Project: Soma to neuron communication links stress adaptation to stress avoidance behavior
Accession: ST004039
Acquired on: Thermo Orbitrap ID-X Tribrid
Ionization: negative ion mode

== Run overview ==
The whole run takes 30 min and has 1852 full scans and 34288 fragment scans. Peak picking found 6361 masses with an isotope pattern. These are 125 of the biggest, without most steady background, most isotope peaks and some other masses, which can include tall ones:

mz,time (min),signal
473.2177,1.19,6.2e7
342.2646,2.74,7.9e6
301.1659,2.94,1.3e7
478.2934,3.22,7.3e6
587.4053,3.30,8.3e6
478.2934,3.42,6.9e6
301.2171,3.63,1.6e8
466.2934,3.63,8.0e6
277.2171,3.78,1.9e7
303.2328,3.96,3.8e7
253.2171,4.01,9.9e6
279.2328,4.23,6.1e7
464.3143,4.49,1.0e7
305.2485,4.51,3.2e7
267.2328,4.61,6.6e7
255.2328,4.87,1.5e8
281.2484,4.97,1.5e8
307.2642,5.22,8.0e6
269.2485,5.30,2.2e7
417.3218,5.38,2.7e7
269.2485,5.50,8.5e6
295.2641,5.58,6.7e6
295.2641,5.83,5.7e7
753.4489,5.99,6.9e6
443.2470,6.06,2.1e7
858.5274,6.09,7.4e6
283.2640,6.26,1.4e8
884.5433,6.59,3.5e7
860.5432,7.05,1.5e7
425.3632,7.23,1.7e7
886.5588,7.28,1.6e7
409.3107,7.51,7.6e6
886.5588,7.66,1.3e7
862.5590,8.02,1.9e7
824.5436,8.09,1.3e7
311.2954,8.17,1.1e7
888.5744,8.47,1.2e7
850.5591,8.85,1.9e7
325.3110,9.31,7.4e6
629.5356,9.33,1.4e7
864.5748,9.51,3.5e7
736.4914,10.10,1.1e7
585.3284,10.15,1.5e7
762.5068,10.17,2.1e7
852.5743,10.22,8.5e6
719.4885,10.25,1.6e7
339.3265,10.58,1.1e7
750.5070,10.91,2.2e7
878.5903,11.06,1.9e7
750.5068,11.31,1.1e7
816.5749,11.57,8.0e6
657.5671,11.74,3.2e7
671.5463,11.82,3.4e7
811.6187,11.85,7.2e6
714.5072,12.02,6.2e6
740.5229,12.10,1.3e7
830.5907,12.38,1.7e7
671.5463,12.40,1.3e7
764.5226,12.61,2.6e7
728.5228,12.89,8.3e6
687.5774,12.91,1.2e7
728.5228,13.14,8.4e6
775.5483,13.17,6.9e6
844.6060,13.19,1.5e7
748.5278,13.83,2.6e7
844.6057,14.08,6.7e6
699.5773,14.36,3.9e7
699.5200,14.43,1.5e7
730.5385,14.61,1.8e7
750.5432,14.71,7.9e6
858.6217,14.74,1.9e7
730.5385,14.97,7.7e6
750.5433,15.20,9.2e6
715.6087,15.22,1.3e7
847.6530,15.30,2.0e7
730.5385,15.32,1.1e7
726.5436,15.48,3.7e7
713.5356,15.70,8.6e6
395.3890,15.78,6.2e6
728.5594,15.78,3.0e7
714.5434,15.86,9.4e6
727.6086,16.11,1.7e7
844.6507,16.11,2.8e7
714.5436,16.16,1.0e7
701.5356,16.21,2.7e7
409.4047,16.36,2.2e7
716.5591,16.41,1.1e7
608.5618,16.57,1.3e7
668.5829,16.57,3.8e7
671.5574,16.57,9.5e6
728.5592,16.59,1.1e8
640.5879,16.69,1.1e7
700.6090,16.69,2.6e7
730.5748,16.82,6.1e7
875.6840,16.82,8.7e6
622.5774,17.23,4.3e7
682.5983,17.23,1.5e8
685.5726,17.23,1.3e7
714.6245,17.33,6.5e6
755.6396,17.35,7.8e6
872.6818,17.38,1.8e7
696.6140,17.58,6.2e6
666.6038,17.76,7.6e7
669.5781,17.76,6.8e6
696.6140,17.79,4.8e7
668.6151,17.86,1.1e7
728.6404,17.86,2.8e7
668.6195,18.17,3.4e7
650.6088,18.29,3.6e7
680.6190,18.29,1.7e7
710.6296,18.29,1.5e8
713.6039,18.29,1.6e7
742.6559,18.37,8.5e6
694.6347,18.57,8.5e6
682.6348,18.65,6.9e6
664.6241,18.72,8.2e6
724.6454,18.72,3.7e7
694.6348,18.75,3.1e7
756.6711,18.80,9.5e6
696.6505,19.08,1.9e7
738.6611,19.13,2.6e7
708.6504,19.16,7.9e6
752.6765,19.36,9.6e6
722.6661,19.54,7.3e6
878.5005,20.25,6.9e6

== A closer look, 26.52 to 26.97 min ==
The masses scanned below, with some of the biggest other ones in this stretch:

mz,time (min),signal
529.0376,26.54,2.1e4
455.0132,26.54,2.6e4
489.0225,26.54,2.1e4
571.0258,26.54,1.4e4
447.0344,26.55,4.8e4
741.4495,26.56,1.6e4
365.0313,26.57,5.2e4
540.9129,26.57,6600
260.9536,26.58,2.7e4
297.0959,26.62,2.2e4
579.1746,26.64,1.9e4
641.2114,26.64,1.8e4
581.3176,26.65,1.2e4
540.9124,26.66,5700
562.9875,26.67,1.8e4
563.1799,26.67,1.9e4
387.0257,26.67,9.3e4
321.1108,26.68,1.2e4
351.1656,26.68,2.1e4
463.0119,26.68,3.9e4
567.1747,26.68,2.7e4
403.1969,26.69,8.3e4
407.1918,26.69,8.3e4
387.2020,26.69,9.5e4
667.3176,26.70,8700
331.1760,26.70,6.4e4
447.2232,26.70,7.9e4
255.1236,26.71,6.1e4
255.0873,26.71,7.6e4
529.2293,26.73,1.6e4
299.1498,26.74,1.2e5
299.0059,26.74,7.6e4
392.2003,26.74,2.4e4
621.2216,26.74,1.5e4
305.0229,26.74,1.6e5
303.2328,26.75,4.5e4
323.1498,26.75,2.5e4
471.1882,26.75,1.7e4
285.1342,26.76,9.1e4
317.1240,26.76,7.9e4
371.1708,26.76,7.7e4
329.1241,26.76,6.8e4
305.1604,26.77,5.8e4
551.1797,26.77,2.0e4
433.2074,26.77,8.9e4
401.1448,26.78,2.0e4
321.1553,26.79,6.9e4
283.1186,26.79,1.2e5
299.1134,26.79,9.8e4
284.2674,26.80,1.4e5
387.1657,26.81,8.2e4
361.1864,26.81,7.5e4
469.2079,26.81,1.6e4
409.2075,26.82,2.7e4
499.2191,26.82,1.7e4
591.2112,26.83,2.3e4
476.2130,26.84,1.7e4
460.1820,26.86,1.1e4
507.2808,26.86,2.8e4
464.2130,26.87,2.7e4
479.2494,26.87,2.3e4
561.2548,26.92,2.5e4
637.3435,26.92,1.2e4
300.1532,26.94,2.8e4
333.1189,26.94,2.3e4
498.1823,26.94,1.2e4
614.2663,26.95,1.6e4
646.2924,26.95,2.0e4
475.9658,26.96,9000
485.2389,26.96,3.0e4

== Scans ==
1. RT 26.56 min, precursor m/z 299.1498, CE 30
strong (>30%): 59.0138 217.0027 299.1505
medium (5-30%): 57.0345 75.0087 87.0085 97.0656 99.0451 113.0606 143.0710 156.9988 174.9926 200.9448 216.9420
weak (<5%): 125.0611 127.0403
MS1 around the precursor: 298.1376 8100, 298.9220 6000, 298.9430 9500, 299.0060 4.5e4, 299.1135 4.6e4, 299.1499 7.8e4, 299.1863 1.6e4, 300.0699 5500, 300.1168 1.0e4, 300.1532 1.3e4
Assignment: Best ion formula, uncertain: C15H23O6-. The spectrum may be mixed.

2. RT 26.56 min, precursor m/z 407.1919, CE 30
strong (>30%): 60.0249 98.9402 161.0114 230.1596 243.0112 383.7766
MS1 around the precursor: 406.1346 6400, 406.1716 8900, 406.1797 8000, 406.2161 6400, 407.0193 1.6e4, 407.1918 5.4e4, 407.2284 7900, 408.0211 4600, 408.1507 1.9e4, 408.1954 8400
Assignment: Best ion formula, uncertain: C18H31O10-. This scan alone may not settle the call. Some main peaks are unassigned, so the spectrum may be mixed.

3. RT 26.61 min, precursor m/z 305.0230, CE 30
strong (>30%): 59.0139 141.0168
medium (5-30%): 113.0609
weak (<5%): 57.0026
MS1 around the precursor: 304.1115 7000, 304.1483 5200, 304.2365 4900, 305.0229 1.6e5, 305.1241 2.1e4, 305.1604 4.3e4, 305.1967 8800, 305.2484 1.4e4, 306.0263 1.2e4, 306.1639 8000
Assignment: Likely salt cluster ion: C8H12O8Na3-. (p = 0.97)

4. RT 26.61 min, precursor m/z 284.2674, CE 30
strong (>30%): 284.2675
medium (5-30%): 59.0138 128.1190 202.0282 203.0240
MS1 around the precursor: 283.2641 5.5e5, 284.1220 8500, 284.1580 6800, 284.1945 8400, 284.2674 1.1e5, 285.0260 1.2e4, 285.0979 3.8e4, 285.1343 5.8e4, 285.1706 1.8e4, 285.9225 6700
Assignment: Best ion formula, uncertain: C18H35O2-. What was isolated is the M+1 isotope of that ion.

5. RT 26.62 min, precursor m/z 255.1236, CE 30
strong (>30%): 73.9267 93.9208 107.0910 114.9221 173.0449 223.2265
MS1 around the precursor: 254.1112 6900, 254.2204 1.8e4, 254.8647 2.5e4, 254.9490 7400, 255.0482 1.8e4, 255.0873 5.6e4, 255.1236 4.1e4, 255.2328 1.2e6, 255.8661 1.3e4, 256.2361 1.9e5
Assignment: Best ion formula, uncertain: C13H19O5-. This scan alone may not settle the call. The spectrum may be mixed.

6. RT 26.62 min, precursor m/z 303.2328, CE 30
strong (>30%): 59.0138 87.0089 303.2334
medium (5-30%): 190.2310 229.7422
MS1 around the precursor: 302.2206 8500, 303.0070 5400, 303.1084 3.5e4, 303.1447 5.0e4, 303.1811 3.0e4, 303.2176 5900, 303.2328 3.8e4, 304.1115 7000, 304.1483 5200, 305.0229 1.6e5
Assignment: The ion is C20H31O2-. This scan alone may not settle the call. (p = 0.96) The spectrum may be mixed.
Peak assignments:
303.2334 C20H31O2- precursor
59.0138 C2H3O2-

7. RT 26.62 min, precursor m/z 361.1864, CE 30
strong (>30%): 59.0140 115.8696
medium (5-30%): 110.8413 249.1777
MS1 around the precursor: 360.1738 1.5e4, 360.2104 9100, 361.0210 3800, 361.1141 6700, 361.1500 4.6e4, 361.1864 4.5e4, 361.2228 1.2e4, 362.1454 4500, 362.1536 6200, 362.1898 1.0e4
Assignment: Best ion formula, uncertain: C17H29O8-. (p = 0.85) The spectrum may be mixed.
Peak assignments:
59.0140 C2H3O2-

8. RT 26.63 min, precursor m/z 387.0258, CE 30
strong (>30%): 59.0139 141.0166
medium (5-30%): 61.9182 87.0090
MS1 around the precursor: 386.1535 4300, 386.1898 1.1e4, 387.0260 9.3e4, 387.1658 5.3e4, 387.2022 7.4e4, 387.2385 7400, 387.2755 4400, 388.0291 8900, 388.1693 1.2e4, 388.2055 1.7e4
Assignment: Likely salt cluster ion: C10H15O10Na4-. (p = 0.83) The spectrum may be mixed.

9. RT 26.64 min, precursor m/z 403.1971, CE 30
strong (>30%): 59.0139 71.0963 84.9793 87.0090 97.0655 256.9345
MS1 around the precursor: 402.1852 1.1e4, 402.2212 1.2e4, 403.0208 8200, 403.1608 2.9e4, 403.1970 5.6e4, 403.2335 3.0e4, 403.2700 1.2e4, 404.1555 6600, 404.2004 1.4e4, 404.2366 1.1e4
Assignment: The ion is C19H31O9-. This scan alone may not settle the call. (p = 0.91) The spectrum may be mixed.
Peak assignments:
97.0655 C6H9O-
87.0090 C3H3O3-
59.0139 C2H3O2-

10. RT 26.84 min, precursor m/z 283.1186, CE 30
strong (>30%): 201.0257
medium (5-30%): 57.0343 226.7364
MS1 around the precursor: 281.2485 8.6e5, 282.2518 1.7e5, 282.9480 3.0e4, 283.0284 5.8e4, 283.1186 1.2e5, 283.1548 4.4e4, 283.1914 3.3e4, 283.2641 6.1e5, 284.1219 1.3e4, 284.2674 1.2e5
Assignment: Best ion formula, uncertain: C14H19O6-. This ion alone may not settle the call. The spectrum may be mixed.

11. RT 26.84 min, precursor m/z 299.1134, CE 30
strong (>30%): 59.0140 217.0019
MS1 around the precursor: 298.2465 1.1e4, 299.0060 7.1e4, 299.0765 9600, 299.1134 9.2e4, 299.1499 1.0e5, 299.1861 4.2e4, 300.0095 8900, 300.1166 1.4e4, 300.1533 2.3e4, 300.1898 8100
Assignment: Best ion formula, uncertain: C14H19O7-. This ion alone may not settle the call. The spectrum may be mixed.

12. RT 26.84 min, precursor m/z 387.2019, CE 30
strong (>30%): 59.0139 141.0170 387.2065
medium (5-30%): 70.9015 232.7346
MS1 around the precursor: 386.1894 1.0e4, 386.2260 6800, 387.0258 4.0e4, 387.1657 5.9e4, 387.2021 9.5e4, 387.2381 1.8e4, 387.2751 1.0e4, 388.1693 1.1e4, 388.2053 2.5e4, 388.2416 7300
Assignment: Best ion formula, uncertain: C19H31O8-. This scan alone may not settle the call. Some main peaks are unassigned, so the spectrum may be mixed. The spectrum may be mixed.

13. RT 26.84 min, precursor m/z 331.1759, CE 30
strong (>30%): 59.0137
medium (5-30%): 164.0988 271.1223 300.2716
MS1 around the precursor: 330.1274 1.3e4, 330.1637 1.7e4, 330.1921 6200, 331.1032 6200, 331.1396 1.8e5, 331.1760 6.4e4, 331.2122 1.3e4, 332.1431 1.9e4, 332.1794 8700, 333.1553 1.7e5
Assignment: Best ion formula, uncertain: C16H27O7-. (p = 0.82) The spectrum may be mixed.
Peak assignments:
59.0137 C2H3O2-

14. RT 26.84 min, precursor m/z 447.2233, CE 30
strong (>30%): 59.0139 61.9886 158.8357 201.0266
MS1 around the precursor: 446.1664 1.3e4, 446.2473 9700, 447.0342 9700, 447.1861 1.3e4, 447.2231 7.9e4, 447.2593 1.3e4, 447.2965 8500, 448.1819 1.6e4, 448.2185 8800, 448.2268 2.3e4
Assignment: Best ion formula, uncertain: C21H35O10-. This scan alone may not settle the call.

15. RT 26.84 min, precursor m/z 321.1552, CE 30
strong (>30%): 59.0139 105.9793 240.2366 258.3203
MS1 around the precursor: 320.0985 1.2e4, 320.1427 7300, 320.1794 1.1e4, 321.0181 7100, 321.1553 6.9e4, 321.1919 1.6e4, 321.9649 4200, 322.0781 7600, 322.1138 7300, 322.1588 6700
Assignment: Best ion formula, uncertain: C14H25O8-. This scan alone may not settle the call. Some main peaks are unassigned, so the spectrum may be mixed.

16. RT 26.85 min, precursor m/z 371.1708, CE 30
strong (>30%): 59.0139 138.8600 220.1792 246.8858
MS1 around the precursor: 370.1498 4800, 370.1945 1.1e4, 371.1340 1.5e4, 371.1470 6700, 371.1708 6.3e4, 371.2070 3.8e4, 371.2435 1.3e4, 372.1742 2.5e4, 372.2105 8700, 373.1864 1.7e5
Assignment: The ion is C18H27O8-. This scan alone may not settle the call. Some main peaks are unassigned, so the spectrum may be mixed. The spectrum may be mixed.

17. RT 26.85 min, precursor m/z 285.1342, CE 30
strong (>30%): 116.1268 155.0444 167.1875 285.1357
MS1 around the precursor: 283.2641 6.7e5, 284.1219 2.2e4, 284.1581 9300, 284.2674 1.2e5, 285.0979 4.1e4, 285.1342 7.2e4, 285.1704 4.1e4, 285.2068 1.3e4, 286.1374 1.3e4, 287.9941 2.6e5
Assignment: Best ion formula, uncertain: C14H21O6-. This scan alone may not settle the call. The spectrum may be mixed.

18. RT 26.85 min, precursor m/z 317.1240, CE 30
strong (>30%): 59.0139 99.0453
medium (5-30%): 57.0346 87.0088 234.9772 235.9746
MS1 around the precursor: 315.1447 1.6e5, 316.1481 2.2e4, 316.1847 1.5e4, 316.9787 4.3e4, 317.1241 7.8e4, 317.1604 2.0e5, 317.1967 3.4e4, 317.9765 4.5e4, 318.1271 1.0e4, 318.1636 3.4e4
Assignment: Best ion formula, uncertain: C14H21O8-. This scan alone may not settle the call. (p = 0.82) The spectrum may be mixed.
Peak assignments:
99.0453 C5H7O2-
87.0088 C3H3O3-
59.0139 C2H3O2-
57.0346 C3H5O-

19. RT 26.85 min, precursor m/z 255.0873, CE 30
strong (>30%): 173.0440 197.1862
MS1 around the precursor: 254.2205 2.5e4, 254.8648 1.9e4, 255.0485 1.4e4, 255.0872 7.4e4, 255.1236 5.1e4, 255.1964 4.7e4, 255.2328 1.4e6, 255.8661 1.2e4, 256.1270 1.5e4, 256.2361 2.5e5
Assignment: The ion is C12H15O6-. This scan alone may not settle the call. The spectrum may be mixed.

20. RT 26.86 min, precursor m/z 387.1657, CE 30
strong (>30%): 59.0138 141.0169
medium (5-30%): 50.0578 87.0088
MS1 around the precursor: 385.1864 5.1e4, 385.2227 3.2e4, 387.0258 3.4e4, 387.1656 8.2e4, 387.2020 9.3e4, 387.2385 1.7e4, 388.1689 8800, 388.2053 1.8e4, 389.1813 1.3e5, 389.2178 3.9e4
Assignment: Best ion formula, uncertain: C18H27O9-. (p = 0.76) The spectrum may be mixed.
Peak assignments:
87.0088 C3H3O3-
59.0138 C2H3O2-

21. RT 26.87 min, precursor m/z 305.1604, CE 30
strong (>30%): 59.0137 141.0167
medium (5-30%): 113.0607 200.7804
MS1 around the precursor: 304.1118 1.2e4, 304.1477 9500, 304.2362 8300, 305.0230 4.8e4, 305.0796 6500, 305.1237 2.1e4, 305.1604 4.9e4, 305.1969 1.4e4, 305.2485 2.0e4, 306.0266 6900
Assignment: The ion is C14H25O7-. This ion alone may not settle the call. (p = 0.97) The spectrum may be mixed.
Peak assignments:
113.0607 C6H9O2-
59.0137 C2H3O2-

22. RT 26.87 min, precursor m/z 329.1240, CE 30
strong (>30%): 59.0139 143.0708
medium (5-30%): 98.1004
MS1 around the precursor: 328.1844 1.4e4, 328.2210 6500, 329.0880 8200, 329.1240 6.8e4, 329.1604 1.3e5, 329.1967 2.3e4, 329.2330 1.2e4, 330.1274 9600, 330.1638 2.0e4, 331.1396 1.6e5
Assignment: Best ion formula, uncertain: C15H21O8-. (p = 0.64) The spectrum may be mixed.
Peak assignments:
143.0708 C7H11O3-
59.0139 C2H3O2-

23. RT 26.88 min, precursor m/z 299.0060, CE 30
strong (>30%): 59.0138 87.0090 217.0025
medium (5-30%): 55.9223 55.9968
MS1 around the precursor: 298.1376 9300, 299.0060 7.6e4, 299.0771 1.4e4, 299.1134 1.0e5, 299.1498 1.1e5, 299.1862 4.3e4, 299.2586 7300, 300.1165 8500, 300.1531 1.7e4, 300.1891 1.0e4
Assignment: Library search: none. No formula scored well. The spectrum may be mixed.

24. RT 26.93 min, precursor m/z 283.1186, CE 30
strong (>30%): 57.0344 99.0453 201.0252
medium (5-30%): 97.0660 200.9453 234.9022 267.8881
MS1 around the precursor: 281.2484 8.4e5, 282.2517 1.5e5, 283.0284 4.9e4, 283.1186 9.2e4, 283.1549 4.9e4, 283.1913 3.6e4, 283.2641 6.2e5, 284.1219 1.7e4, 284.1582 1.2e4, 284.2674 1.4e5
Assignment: Best ion formula, uncertain: C14H19O6-. This ion alone may not settle the call. The spectrum may be mixed.

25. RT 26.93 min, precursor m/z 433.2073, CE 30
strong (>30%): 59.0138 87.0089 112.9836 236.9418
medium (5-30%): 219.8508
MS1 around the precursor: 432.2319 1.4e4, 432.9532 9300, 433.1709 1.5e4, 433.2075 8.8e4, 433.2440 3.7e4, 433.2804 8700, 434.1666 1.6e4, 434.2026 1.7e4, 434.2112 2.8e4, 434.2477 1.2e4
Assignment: Best ion formula, uncertain: C20H33O10-. (p = 0.85).
Peak assignments:
87.0089 C3H3O3-
59.0138 C2H3O2-

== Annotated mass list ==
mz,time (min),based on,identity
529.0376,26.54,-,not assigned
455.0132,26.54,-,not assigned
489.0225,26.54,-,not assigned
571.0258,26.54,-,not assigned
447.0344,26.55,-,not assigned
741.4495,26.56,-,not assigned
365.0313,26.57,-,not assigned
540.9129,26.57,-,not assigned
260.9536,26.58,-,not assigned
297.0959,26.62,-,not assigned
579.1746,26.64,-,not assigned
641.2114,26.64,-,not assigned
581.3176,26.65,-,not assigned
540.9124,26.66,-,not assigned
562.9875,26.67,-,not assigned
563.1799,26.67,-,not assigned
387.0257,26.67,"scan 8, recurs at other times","probably a salt cluster ion (perhaps background, or a peak's tail)"
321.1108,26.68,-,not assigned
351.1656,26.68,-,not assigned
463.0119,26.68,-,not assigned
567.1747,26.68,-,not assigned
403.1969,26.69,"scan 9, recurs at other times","probably C19H31O9- (the spectrum may be mixed) (perhaps background, or a peak's tail)"
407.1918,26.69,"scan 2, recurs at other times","tentatively C18H31O10- (the spectrum may be mixed) (perhaps background, or a peak's tail)"
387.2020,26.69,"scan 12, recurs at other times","tentatively C19H31O8- (the spectrum may be mixed) (perhaps background, or a peak's tail)"
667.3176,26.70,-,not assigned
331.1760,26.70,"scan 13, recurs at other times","tentatively C16H27O7- (the spectrum may be mixed) (perhaps background, or a peak's tail)"
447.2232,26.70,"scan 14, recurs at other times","tentatively C21H35O10- (perhaps background, or a peak's tail)"
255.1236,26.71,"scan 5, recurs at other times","tentatively C13H19O5- (the spectrum may be mixed) (perhaps background, or a peak's tail)"
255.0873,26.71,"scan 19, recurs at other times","probably C12H15O6- (the spectrum may be mixed) (perhaps background, or a peak's tail)"
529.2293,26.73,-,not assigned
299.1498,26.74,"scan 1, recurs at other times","tentatively C15H23O6- (the spectrum may be mixed) (perhaps background, or a peak's tail)"
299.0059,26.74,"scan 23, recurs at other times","not assigned (perhaps background, or a peak's tail)"
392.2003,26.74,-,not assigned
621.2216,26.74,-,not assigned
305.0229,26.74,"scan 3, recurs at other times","probably a salt cluster ion (perhaps background, or a peak's tail)"
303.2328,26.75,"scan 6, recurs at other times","probably C20H31O2- (the spectrum may be mixed) (perhaps background, or a peak's tail)"
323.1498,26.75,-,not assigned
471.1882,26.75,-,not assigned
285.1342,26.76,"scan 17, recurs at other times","tentatively C14H21O6- (the spectrum may be mixed) (perhaps background, or a peak's tail)"
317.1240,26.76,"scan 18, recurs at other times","tentatively C14H21O8- (the spectrum may be mixed) (perhaps background, or a peak's tail)"
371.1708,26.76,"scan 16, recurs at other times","probably C18H27O8- (the spectrum may be mixed) (perhaps background, or a peak's tail)"
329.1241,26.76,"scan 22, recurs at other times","tentatively C15H21O8- (the spectrum may be mixed) (perhaps background, or a peak's tail)"
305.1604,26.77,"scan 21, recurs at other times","probably C14H25O7- (the spectrum may be mixed) (perhaps background, or a peak's tail)"
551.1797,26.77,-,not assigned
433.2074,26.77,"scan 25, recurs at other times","tentatively C20H33O10- (perhaps background, or a peak's tail)"
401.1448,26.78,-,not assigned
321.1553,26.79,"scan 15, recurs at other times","tentatively C14H25O8- (the spectrum may be mixed) (perhaps background, or a peak's tail)"
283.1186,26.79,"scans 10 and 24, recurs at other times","tentatively C14H19O6- (the spectrum may be mixed) (perhaps background, or a peak's tail)"
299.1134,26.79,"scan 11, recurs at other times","tentatively C14H19O7- (the spectrum may be mixed) (perhaps background, or a peak's tail)"
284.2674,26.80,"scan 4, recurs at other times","perhaps an isotope peak of C18H35O2- (perhaps background, or a peak's tail)"
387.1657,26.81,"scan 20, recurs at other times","tentatively C18H27O9- (the spectrum may be mixed) (perhaps background, or a peak's tail)"
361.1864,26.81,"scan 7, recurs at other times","tentatively C17H29O8- (the spectrum may be mixed) (perhaps background, or a peak's tail)"
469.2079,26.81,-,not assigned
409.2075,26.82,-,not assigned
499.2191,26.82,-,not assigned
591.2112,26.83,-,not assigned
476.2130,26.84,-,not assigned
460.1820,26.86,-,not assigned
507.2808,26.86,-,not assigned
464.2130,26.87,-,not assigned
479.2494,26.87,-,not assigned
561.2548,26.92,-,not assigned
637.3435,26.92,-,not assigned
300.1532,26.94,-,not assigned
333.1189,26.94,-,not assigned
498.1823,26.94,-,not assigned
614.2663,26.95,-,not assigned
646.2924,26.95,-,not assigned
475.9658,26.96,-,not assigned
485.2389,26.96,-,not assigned